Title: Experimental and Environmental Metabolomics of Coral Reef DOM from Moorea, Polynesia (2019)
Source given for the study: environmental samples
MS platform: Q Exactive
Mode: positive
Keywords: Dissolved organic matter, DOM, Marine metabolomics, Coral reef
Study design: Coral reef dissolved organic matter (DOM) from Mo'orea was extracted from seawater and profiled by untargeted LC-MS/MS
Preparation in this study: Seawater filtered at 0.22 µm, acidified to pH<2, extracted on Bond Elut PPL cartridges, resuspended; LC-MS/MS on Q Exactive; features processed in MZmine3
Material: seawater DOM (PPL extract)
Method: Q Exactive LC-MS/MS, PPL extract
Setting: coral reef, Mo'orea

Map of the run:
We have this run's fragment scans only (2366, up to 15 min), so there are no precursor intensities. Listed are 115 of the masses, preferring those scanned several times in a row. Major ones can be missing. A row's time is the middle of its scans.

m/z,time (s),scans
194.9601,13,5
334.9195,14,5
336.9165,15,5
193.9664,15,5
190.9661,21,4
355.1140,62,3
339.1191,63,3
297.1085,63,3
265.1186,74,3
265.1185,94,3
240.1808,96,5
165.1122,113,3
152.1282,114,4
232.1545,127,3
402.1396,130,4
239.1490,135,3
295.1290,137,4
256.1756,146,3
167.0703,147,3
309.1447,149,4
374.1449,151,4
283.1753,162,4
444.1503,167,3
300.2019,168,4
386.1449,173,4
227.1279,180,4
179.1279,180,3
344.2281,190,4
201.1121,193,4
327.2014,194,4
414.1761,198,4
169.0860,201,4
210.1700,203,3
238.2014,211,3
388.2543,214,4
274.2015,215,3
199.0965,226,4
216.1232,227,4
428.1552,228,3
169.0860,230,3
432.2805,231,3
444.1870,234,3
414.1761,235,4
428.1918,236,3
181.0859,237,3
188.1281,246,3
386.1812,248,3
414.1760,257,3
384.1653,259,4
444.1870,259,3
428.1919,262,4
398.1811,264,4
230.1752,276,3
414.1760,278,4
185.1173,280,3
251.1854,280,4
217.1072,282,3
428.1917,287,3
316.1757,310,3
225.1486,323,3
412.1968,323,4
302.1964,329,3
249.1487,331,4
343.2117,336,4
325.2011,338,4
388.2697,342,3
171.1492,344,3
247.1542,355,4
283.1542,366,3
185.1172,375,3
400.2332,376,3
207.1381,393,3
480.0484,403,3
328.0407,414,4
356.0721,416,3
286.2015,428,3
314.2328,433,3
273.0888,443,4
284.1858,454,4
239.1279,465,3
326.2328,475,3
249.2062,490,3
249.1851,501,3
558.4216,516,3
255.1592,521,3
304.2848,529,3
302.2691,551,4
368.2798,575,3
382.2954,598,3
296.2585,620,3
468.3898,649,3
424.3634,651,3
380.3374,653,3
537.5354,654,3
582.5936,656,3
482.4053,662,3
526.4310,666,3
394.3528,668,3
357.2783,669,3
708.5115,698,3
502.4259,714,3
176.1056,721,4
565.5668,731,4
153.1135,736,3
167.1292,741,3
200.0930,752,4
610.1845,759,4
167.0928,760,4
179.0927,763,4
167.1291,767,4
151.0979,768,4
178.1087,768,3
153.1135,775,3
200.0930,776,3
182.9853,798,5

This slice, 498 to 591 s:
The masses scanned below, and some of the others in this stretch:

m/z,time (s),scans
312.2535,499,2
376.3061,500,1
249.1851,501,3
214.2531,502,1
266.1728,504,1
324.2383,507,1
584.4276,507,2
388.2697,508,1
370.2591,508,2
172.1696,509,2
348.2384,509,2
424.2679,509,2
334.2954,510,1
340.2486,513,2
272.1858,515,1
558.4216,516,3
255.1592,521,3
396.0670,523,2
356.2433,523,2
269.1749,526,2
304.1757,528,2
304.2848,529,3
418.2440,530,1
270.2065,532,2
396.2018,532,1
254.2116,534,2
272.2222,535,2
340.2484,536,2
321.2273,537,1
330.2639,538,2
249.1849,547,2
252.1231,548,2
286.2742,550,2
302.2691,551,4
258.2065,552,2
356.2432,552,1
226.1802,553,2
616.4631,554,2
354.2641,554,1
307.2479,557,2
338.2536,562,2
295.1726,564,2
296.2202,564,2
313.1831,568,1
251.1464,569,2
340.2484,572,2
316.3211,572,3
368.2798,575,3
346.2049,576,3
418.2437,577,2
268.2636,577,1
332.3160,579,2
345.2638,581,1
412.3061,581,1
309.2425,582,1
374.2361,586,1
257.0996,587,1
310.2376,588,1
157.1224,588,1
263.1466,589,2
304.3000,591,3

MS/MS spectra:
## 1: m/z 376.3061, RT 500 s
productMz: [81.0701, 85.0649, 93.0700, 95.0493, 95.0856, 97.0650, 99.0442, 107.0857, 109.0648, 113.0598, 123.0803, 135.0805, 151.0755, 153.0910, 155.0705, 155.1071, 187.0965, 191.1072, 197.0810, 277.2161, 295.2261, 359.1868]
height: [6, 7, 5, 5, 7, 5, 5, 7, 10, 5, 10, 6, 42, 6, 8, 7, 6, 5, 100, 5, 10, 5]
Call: Ion C20H42NO5+, likely [M+NH4]+ of C20H38O5; structure open.

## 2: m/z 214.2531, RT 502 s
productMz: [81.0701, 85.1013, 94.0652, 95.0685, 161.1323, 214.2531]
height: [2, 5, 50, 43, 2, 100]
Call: The ion is C14H32N+.

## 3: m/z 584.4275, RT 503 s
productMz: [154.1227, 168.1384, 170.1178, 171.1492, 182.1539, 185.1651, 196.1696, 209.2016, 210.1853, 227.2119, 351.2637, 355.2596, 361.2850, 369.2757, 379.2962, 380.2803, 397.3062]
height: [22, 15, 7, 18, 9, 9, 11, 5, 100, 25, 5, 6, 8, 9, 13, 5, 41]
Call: Best ion formula, uncertain: C31H58N3O7+. This ion alone may not settle the call.
Peak formulas, by exact mass:
  m/z 397.3062 C22H41N2O4+ (C9H17NO3 lost)
  m/z 380.2803 C22H38NO4+
  m/z 379.2962 C22H39N2O3+
  m/z 369.2757 C20H37N2O4+
  m/z 361.2850 C22H37N2O2+
  m/z 355.2596 C19H35N2O4+
  m/z 351.2637 C20H35N2O3+
  m/z 227.2119 C13H27N2O+
  m/z 210.1853 C13H24NO+
  m/z 209.2016 C13H25N2+
  m/z 196.1696 C12H22NO+
  m/z 185.1651 C10H21N2O+
  m/z 182.1539 C11H20NO+
  m/z 171.1492 C9H19N2O+
  m/z 170.1178 C9H16NO2+
  m/z 168.1384 C10H18NO+
  m/z 154.1227 C9H16NO+

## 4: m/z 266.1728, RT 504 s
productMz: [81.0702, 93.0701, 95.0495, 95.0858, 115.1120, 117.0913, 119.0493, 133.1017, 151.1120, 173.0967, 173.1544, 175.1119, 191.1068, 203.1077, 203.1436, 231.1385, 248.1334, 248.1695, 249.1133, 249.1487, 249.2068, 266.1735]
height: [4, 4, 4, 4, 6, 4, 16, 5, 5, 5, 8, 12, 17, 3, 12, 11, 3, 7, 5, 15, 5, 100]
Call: The ion is C13H25NNaO3+. This ion alone may not settle the call.

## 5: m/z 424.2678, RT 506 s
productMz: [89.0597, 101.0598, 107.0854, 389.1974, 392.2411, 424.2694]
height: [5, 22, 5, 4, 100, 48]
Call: Best ion formula, uncertain: C21H39NNaO6+.
Peak formulas, by exact mass:
  m/z 424.2694 precursor
  m/z 392.2411 C20H35NNaO5+ (CH4O lost)
  m/z 107.0854 C8H11+
  m/z 101.0598 C5H9O2+

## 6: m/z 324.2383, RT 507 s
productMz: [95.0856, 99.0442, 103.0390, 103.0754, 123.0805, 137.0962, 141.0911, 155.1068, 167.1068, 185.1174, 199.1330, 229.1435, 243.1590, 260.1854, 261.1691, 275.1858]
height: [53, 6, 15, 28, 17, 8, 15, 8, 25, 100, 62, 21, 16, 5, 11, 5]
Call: Ion C15H34NO6+, likely [M+NH4]+ of C15H30O6; structure open.
Peak formulas, by exact mass:
  m/z 275.1858 C14H27O5+
  m/z 261.1691 C13H25O5+
  m/z 260.1854 C13H26NO4+
  m/z 243.1590 C13H23O4+
  m/z 229.1435 C12H21O4+
  m/z 167.1068 C10H15O2+
  m/z 155.1068 C9H15O2+
  m/z 141.0911 C8H13O2+
  m/z 137.0962 C9H13O+
  m/z 123.0805 C8H11O+
  m/z 103.0754 C5H11O2+
  m/z 103.0390 C4H7O3+
  m/z 99.0442 C5H7O2+
  m/z 95.0856 C7H11+

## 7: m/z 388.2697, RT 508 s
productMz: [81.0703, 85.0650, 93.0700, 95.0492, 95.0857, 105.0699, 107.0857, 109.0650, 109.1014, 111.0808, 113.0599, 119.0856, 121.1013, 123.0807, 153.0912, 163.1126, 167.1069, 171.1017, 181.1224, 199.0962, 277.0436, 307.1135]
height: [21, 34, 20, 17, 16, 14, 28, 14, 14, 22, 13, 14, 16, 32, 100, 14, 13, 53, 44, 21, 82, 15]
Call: Ion C20H38NO6+, likely [M+NH4]+ of C20H34O6; structure open.
Peak formulas, by exact mass:
  m/z 199.0962 C10H15O4+ (C10H23NO2 lost)
  m/z 181.1224 C11H17O2+
  m/z 171.1017 C9H15O3+
  m/z 167.1069 C10H15O2+
  m/z 163.1126 C11H15O+
  m/z 153.0912 C9H13O2+
  m/z 123.0807 C8H11O+
  m/z 121.1013 C9H13+
  m/z 119.0856 C9H11+
  m/z 113.0599 C6H9O2+
  m/z 111.0808 C7H11O+
  m/z 109.1014 C8H13+
  m/z 109.0650 C7H9O+
  m/z 107.0857 C8H11+
  m/z 105.0699 C8H9+
  m/z 95.0857 C7H11+
  m/z 95.0492 C6H7O+
  m/z 93.0700 C7H9+
  m/z 85.0650 C5H9O+
  m/z 81.0703 C6H9+

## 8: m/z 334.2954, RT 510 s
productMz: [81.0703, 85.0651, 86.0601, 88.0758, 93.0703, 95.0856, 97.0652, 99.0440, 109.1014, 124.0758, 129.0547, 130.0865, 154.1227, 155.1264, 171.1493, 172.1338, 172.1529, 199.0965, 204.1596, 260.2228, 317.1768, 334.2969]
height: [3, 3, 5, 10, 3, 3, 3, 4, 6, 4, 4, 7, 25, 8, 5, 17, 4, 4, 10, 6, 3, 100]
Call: Best ion formula, uncertain: C18H40NO4+.
Peak formulas, by exact mass:
  m/z 334.2969 precursor
  m/z 260.2228 C14H30NO3+ (C4H10O lost)
  m/z 204.1596 C10H22NO3+ (C8H18O lost)
  m/z 172.1338 C9H18NO2+
  m/z 154.1227 C9H16NO+
  m/z 130.0865 C6H12NO2+
  m/z 129.0547 C6H9O3+
  m/z 124.0758 C7H10NO+
  m/z 109.1014 C8H13+
  m/z 99.0440 C5H7O2+
  m/z 97.0652 C6H9O+
  m/z 95.0856 C7H11+
  m/z 93.0703 C7H9+
  m/z 88.0758 C4H10NO+
  m/z 86.0601 C4H8NO+
  m/z 85.0651 C5H9O+
  m/z 81.0703 C6H9+

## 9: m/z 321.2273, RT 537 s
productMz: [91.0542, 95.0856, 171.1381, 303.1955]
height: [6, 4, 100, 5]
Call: Ion C16H33O6+, likely [M+H]+ of C16H32O6; structure open.
Peak formulas, by exact mass:
  m/z 171.1381 C10H19O2+ (C6H14O4 lost)
  m/z 95.0856 C7H11+
  m/z 91.0542 C7H7+
Chance of each structure for C16H32O6 [M+H]+:
  2-[2-[2-(2-hydroxyethoxy)ethoxy]ethoxy]ethyl octanoate, CCCCCCCC(=O)OCCOCCOCCOCCO (0.24)
  none of these (0.76)

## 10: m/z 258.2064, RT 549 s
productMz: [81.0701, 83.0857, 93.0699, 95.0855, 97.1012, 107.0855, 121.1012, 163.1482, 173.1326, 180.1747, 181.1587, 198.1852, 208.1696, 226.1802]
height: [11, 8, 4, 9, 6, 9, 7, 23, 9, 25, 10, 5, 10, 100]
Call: The ion is C14H28NO3+.
Peak formulas, by exact mass:
  m/z 226.1802 C13H24NO2+ (CH4O lost)
  m/z 208.1696 C13H22NO+
  m/z 198.1852 C12H24NO+ (C2H4O2 lost)
  m/z 181.1587 C12H21O+ (C2H7NO2 lost)
  m/z 180.1747 C12H22N+ (C2H6O3 lost)
  m/z 173.1326 C13H17+
  m/z 163.1482 C12H19+
  m/z 121.1012 C9H13+
  m/z 107.0855 C8H11+
  m/z 97.1012 C7H13+ (C7H15NO3 lost)
  m/z 95.0855 C7H11+ (C7H17NO3 lost)
  m/z 93.0699 C7H9+
  m/z 83.0857 C6H11+ (C8H17NO3 lost)
  m/z 81.0701 C6H9+ (C8H19NO3 lost)

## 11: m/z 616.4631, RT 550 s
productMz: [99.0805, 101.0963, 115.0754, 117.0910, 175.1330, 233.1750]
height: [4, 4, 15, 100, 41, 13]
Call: [M+NH4]+ of C30H62O11: PPG (10), CC(O)COC(C)COC(C)COC(C)COC(C)COC(C)COC(C)COC(C)COC(C)COC(C)CO, or an isomer much like it. Likely class: Organooxygen compounds.
Peak formulas, by exact mass:
  m/z 233.1750 C12H25O4+
  m/z 175.1330 C9H19O3+
  m/z 117.0910 C6H13O2+
  m/z 115.0754 C6H11O2+
  m/z 101.0963 C6H13O+
  m/z 99.0805 C6H11O+
Chance of each structure for C30H62O11 [M+NH4]+:
  PPG (10), CC(O)COC(C)COC(C)COC(C)COC(C)COC(C)COC(C)COC(C)COC(C)COC(C)CO (0.48)
  CC(O)COC(C)COC(C)COC(C)COC(C)COCC(C)OCC(C)OCC(C)OCC(C)OCC(C)O (0.10)
  none of these (0.42)

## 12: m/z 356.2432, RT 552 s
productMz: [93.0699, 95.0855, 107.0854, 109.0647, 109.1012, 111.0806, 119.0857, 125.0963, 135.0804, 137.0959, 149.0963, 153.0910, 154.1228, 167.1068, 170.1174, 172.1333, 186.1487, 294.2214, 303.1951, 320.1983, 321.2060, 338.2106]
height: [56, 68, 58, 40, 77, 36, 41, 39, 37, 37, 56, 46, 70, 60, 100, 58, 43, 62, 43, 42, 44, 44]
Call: The ion is C19H34NO5+.
Peak formulas, by exact mass:
  m/z 321.2060 C19H29O4+ (H2O + NH3 lost)
  m/z 320.1983 C19H28O4+•
  m/z 303.1951 C19H27O3+ (2 H2O + NH3 lost)
  m/z 186.1487 C10H20NO2+ (C9H14O3 lost)
  m/z 172.1333 C9H18NO2+ (C10H16O3 lost)
  m/z 170.1174 C9H16NO2+ (C10H18O3 lost)
  m/z 167.1068 C10H15O2+ (C9H19NO3 lost)
  m/z 154.1228 C9H16NO+
  m/z 153.0910 C9H13O2+
  m/z 149.0963 C10H13O+
  m/z 137.0959 C9H13O+
  m/z 135.0804 C9H11O+
  m/z 125.0963 C8H13O+
  m/z 119.0857 C9H11+
  m/z 111.0806 C7H11O+
  m/z 109.1012 C8H13+
  m/z 109.0647 C7H9O+
  m/z 107.0854 C8H11+
  m/z 95.0855 C7H11+
  m/z 93.0699 C7H9+

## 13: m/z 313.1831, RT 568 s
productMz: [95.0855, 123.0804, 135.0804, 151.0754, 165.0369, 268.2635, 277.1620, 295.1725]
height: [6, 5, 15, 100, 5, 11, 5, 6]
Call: Best ion formula, uncertain: C17H29O3S+.
Peak formulas, by exact mass:
  m/z 295.1725 C17H27O2S+ (H2O lost)
  m/z 277.1620 C17H25OS+ (2 H2O lost)
  m/z 165.0369 C9H9OS+
  m/z 151.0754 C9H11O2+ (C8H18OS lost)
  m/z 135.0804 C9H11O+ (C8H18O2S lost)
  m/z 123.0804 C8H11O+ (C9H18O2S lost)
  m/z 95.0855 C7H11+

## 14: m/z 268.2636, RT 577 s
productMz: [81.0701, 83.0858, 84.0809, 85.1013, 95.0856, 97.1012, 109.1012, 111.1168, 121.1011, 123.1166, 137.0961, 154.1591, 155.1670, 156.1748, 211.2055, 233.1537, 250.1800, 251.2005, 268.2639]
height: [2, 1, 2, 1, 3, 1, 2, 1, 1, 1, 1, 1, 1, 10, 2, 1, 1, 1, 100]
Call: The ion is C17H34NO+.
Peak formulas, by exact mass:
  m/z 268.2639 precursor
  m/z 211.2055 C14H27O+ (C3H7N lost)
  m/z 156.1748 C10H22N+ (C7H12O lost)
  m/z 154.1591 C10H20N+ (C7H14O lost)
  m/z 137.0961 C9H13O+
  m/z 123.1166 C9H15+ (C8H19NO lost)
  m/z 121.1011 C9H13+
  m/z 111.1168 C8H15+ (C9H19NO lost)
  m/z 109.1012 C8H13+ (C9H21NO lost)
  m/z 97.1012 C7H13+ (C10H21NO lost)
  m/z 95.0856 C7H11+ (C10H23NO lost)
  m/z 85.1013 C6H13+ (C11H21NO lost)
  m/z 84.0809 C5H10N+ (C12H24O lost)
  m/z 83.0858 C6H11+ (C11H23NO lost)
  m/z 81.0701 C6H9+ (C11H25NO lost)

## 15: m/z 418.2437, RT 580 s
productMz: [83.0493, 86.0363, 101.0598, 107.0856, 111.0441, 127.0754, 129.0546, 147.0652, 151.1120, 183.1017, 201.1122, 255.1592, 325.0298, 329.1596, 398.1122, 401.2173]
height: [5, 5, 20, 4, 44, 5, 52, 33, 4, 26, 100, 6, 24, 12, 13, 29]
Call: The ion is C20H36NO8+.
Peak formulas, by exact mass:
  m/z 401.2173 C20H33O8+ (NH3 lost)
  m/z 329.1596 C16H25O7+ (C4H11NO lost)
  m/z 255.1592 C14H23O4+ (C6H13NO4 lost)
  m/z 201.1122 C10H17O4+
  m/z 183.1017 C10H15O3+
  m/z 151.1120 C10H15O+
  m/z 147.0652 C6H11O4+
  m/z 129.0546 C6H9O3+
  m/z 127.0754 C7H11O2+
  m/z 111.0441 C6H7O2+
  m/z 107.0856 C8H11+
  m/z 101.0598 C5H9O2+
  m/z 83.0493 C5H7O+

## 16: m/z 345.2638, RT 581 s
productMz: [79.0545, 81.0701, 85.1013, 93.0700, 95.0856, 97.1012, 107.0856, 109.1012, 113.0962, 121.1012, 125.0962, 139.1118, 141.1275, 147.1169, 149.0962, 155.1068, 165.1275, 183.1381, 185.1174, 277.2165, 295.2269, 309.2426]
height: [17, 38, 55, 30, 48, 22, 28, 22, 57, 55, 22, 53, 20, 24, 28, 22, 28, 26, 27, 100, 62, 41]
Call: Tentatively the lipid FA 18:1;O3 methyl ester (C19H36O5, [M+H]+).
Peak formulas, by exact mass:
  m/z 309.2426 C19H33O3+ (2 H2O lost)
  m/z 295.2269 C18H31O3+
  m/z 277.2165 C18H29O2+
  m/z 185.1174 C10H17O3+ (C9H20O2 lost)
  m/z 183.1381 C11H19O2+ (C8H18O3 lost)
  m/z 165.1275 C11H17O+
  m/z 155.1068 C9H15O2+ (C10H22O3 lost)
  m/z 149.0962 C10H13O+
  m/z 147.1169 C11H15+
  m/z 141.1275 C9H17O+
  m/z 139.1118 C9H15O+
  m/z 125.0962 C8H13O+
  m/z 121.1012 C9H13+
  m/z 113.0962 C7H13O+
  m/z 109.1012 C8H13+
  m/z 107.0856 C8H11+
  m/z 97.1012 C7H13+
  m/z 95.0856 C7H11+
  m/z 93.0700 C7H9+
  m/z 85.1013 C6H13+
  m/z 81.0701 C6H9+
  m/z 79.0545 C6H7+

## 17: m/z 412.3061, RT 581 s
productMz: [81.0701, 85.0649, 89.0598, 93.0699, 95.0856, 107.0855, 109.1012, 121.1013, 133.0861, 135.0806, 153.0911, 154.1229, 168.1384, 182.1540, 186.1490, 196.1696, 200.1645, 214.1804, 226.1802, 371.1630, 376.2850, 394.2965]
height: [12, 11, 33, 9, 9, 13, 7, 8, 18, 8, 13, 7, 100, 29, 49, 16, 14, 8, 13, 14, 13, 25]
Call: Ion C23H42NO5+, likely [M+H]+ of C23H41NO5; structure open.
Peak formulas, by exact mass:
  m/z 394.2965 C23H40NO4+ (H2O lost)
  m/z 376.2850 C23H38NO3+ (2 H2O lost)
  m/z 226.1802 C13H24NO2+ (C10H18O3 lost)
  m/z 214.1804 C12H24NO2+ (C11H18O3 lost)
  m/z 200.1645 C11H22NO2+
  m/z 196.1696 C12H22NO+
  m/z 186.1490 C10H20NO2+
  m/z 182.1540 C11H20NO+
  m/z 168.1384 C10H18NO+
  m/z 154.1229 C9H16NO+
  m/z 153.0911 C9H13O2+
  m/z 135.0806 C9H11O+
  m/z 121.1013 C9H13+
  m/z 109.1012 C8H13+
  m/z 107.0855 C8H11+
  m/z 95.0856 C7H11+
  m/z 93.0699 C7H9+
  m/z 85.0649 C5H9O+
  m/z 81.0701 C6H9+

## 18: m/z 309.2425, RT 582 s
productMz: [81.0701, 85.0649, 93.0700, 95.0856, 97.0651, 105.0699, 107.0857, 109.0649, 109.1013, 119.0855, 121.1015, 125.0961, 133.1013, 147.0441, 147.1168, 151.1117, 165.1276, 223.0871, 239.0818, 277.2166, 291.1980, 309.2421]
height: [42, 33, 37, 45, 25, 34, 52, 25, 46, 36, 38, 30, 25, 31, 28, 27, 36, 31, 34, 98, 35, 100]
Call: Comes out with scan 16, and the two masses fit one molecule, C19H36O5, as [M+H]+ there and [M+H-2H2O]+ here. So this ion is probably C19H33O3+.
Peak formulas, by exact mass:
  m/z 309.2421 precursor
  m/z 277.2166 C18H29O2+ (CH4O lost)
  m/z 165.1276 C11H17O+ (C8H16O2 lost)
  m/z 151.1117 C10H15O+ (C9H18O2 lost)
  m/z 147.1168 C11H15+ (C8H18O3 lost)
  m/z 133.1013 C10H13+ (C9H20O3 lost)
  m/z 125.0961 C8H13O+ (C11H20O2 lost)
  m/z 121.1015 C9H13+ (C10H20O3 lost)
  m/z 119.0855 C9H11+ (C10H22O3 lost)
  m/z 109.1013 C8H13+
  m/z 109.0649 C7H9O+
  m/z 107.0857 C8H11+
  m/z 105.0699 C8H9+
  m/z 97.0651 C6H9O+
  m/z 95.0856 C7H11+
  m/z 93.0700 C7H9+
  m/z 85.0649 C5H9O+
  m/z 81.0701 C6H9+

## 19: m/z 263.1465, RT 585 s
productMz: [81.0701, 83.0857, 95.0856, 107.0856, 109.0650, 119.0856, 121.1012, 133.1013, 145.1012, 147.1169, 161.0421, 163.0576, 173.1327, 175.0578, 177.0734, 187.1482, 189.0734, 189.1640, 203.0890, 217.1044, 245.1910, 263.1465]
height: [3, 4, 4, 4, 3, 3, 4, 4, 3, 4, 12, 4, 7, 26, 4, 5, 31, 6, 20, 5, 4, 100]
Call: Ion C16H23OS+, likely [M+H]+ of C16H22OS; structure open.
Peak formulas, by exact mass:
  m/z 263.1465 precursor
  m/z 217.1044 C14H17S+ (C2H6O lost)
  m/z 203.0890 C13H15S+ (C3H8O lost)
  m/z 189.1640 C14H21+ (C2H2OS lost)
  m/z 189.0734 C12H13S+ (C4H10O lost)
  m/z 187.1482 C14H19+ (C2H4OS lost)
  m/z 177.0734 C11H13S+ (C5H10O lost)
  m/z 175.0578 C11H11S+ (C5H12O lost)
  m/z 173.1327 C13H17+ (C3H6OS lost)
  m/z 163.0576 C10H11S+ (C6H12O lost)
  m/z 161.0421 C10H9S+ (C6H14O lost)
  m/z 147.1169 C11H15+ (C5H8OS lost)
  m/z 145.1012 C11H13+ (C5H10OS lost)
  m/z 133.1013 C10H13+ (C6H10OS lost)
  m/z 121.1012 C9H13+ (C7H10OS lost)
  m/z 119.0856 C9H11+ (C7H12OS lost)
  m/z 109.0650 C7H9O+ (C9H14S lost)
  m/z 107.0856 C8H11+ (C8H12OS lost)
  m/z 95.0856 C7H11+ (C9H12OS lost)
  m/z 83.0857 C6H11+ (C10H12OS lost)
  m/z 81.0701 C6H9+ (C10H14OS lost)
Chance of each structure for C16H22OS [M+H]+:
  CC1(C)CCCC2(C)c3ccccc3S(=O)CC12 (in silico) (0.11)
  none of these (0.89)

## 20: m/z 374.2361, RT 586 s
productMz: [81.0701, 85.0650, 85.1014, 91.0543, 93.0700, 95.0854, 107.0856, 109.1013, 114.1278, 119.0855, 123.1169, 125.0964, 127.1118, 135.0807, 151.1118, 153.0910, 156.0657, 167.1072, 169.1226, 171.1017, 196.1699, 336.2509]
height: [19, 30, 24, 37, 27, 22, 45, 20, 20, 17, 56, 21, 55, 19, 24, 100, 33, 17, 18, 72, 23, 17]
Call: Best ion formula, uncertain: C19H36NO4S+.
Peak formulas, by exact mass:
  m/z 196.1699 C12H22NO+ (C7H14O3S lost)
  m/z 171.1017 C9H15O3+
  m/z 169.1226 C10H17O2+
  m/z 167.1072 C10H15O2+
  m/z 156.0657 C7H10NO3+
  m/z 153.0910 C9H13O2+
  m/z 151.1118 C10H15O+
  m/z 135.0807 C9H11O+
  m/z 127.1118 C8H15O+
  m/z 125.0964 C8H13O+
  m/z 123.1169 C9H15+
  m/z 119.0855 C9H11+
  m/z 114.1278 C7H16N+
  m/z 109.1013 C8H13+
  m/z 107.0856 C8H11+
  m/z 95.0854 C7H11+
  m/z 93.0700 C7H9+
  m/z 91.0543 C7H7+
  m/z 85.1014 C6H13+
  m/z 85.0650 C5H9O+
  m/z 81.0701 C6H9+

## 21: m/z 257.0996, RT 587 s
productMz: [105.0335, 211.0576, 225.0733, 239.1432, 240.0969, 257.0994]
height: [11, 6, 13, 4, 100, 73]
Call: Ion C16H17OS+, likely [M+H]+ of C16H16OS; structure open.
Peak formulas, by exact mass:
  m/z 257.0994 precursor
  m/z 240.0969 C16H16S+•
  m/z 225.0733 C15H13S+ (CH4O lost)
  m/z 211.0576 C14H11S+ (C2H6O lost)
  m/z 105.0335 C7H5O+ (C9H12S lost)
Chance of each structure for C16H16OS [M+H]+:
  3-ethyl-8-methyl-6H-benzo[c]thiochromene 5-oxide, CCc1ccc2c(c1)S(=O)Cc1cc(C)ccc1-2 (0.04)
  2,9,9-trimethylthioxanthene 10-oxide, Cc1ccc2c(c1)C(C)(C)c1ccccc1S2=O (0.03)
  CCc1ccc2c(c1)S(=O)c1cc(CC)ccc1-2 (in silico) (0.03)
  none of these (0.90)

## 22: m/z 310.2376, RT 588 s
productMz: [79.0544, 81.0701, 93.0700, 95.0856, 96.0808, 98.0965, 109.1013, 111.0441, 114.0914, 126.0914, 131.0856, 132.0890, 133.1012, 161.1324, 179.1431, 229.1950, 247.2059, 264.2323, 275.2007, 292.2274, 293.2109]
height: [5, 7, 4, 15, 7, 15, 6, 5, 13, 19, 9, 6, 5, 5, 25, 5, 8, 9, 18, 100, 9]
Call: The ion is C18H32NO3+.
Peak formulas, by exact mass:
  m/z 293.2109 C18H29O3+ (NH3 lost)
  m/z 292.2274 C18H30NO2+ (H2O lost)
  m/z 275.2007 C18H27O2+ (H2O + NH3 lost)
  m/z 264.2323 C17H30NO+ (CH2O2 lost)
  m/z 247.2059 C17H27O+ (CH5NO2 lost)
  m/z 229.1950 C17H25+
  m/z 179.1431 C12H19O+ (C6H13NO2 lost)
  m/z 161.1324 C12H17+ (C6H15NO3 lost)
  m/z 133.1012 C10H13+ (C8H19NO3 lost)
  m/z 131.0856 C10H11+
  m/z 126.0914 C7H12NO+ (C11H20O2 lost)
  m/z 114.0914 C6H12NO+ (C12H20O2 lost)
  m/z 111.0441 C6H7O2+ (C12H25NO lost)
  m/z 109.1013 C8H13+
  m/z 98.0965 C6H12N+
  m/z 96.0808 C6H10N+
  m/z 95.0856 C7H11+
  m/z 93.0700 C7H9+
  m/z 81.0701 C6H9+
  m/z 79.0544 C6H7+

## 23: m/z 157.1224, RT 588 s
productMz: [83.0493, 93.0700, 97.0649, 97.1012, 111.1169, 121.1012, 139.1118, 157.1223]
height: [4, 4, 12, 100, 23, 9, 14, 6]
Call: Ion C9H17O2+, likely [M+H]+ of C9H16O2; structure open. Likely class: Lactones.
Peak formulas, by exact mass:
  m/z 157.1223 precursor
  m/z 139.1118 C9H15O+ (H2O lost)
  m/z 121.1012 C9H13+ (2 H2O lost)
  m/z 111.1169 C8H15+ (CH2O2 lost)
  m/z 97.1012 C7H13+ (C2H4O2 lost)
  m/z 97.0649 C6H9O+ (C3H8O lost)
  m/z 93.0700 C7H9+
  m/z 83.0493 C5H7O+ (C4H10O lost)
Chance of each structure for C9H16O2 [M+H]+:
  3-Methyl-4-octanolide, CCCCC1OC(=O)CC1C (0.15)
  4,4-dimethyl-5-propan-2-yloxolan-2-one, CC(C)C1OC(=O)CC1(C)C (0.06)
  4-butyl-4-methyloxolan-2-one, CCCCC1(C)COC(=O)C1 (0.05)
  none of these (0.74)

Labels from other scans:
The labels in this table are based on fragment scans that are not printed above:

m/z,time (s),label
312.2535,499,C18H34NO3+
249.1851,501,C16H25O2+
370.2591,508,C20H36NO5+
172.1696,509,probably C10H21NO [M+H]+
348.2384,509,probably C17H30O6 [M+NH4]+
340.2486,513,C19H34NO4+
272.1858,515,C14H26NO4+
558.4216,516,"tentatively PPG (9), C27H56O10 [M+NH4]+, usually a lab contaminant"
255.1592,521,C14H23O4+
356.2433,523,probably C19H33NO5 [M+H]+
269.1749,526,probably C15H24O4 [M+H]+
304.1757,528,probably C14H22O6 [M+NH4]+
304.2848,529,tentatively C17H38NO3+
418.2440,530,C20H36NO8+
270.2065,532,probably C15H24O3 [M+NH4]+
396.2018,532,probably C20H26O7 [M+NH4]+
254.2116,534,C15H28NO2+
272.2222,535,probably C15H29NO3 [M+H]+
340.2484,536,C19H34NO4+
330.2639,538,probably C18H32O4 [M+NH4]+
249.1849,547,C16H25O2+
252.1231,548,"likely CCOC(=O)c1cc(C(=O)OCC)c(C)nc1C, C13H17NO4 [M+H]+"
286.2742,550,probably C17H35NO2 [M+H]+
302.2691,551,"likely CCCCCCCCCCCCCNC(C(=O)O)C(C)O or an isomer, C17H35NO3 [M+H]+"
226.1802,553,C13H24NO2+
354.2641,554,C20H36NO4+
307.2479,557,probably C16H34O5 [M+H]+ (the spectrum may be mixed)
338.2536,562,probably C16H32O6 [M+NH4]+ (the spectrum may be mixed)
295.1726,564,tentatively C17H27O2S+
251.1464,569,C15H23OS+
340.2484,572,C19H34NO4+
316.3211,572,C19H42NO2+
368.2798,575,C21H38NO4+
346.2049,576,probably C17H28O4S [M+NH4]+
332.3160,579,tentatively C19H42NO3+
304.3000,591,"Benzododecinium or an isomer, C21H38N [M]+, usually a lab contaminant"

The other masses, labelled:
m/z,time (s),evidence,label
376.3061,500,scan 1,probably C20H38O5 [M+NH4]+
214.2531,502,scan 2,probably C14H32N+
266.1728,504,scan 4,probably C13H25NNaO3+
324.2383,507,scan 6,probably C15H30O6 [M+NH4]+
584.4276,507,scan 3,tentatively C31H58N3O7+
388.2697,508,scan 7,probably C20H34O6 [M+NH4]+
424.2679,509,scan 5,tentatively C21H39NNaO6+
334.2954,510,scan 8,tentatively C18H40NO4+
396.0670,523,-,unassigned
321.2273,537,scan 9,probably C16H32O6 [M+H]+
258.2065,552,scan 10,C14H28NO3+
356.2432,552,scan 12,C19H34NO5+
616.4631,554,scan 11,"PPG (10) or an isomer, C30H62O11 [M+NH4]+, usually a lab contaminant"
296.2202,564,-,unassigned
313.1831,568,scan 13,tentatively C17H29O3S+
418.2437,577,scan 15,C20H36NO8+
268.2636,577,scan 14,C17H34NO+
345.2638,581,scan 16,"tentatively FA 18:1;O3 methyl ester, C19H36O5 [M+H]+"
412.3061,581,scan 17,probably C23H41NO5 [M+H]+
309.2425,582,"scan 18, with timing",probably [M+H-2H2O]+ of the molecule that gives 345.2638 (tentatively FA 18:1;O3 methyl ester)
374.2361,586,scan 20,tentatively C19H36NO4S+
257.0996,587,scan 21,probably C16H16OS [M+H]+
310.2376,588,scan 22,C18H32NO3+
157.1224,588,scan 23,probably C9H16O2 [M+H]+
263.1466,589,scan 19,probably C16H22OS [M+H]+

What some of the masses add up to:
- At 581 s, 2 masses probably come from one molecule, tentatively FA 18:1;O3 methyl ester (C19H36O5): 345.2638 [M+H]+ and 309.2425 [M+H-2H2O]+.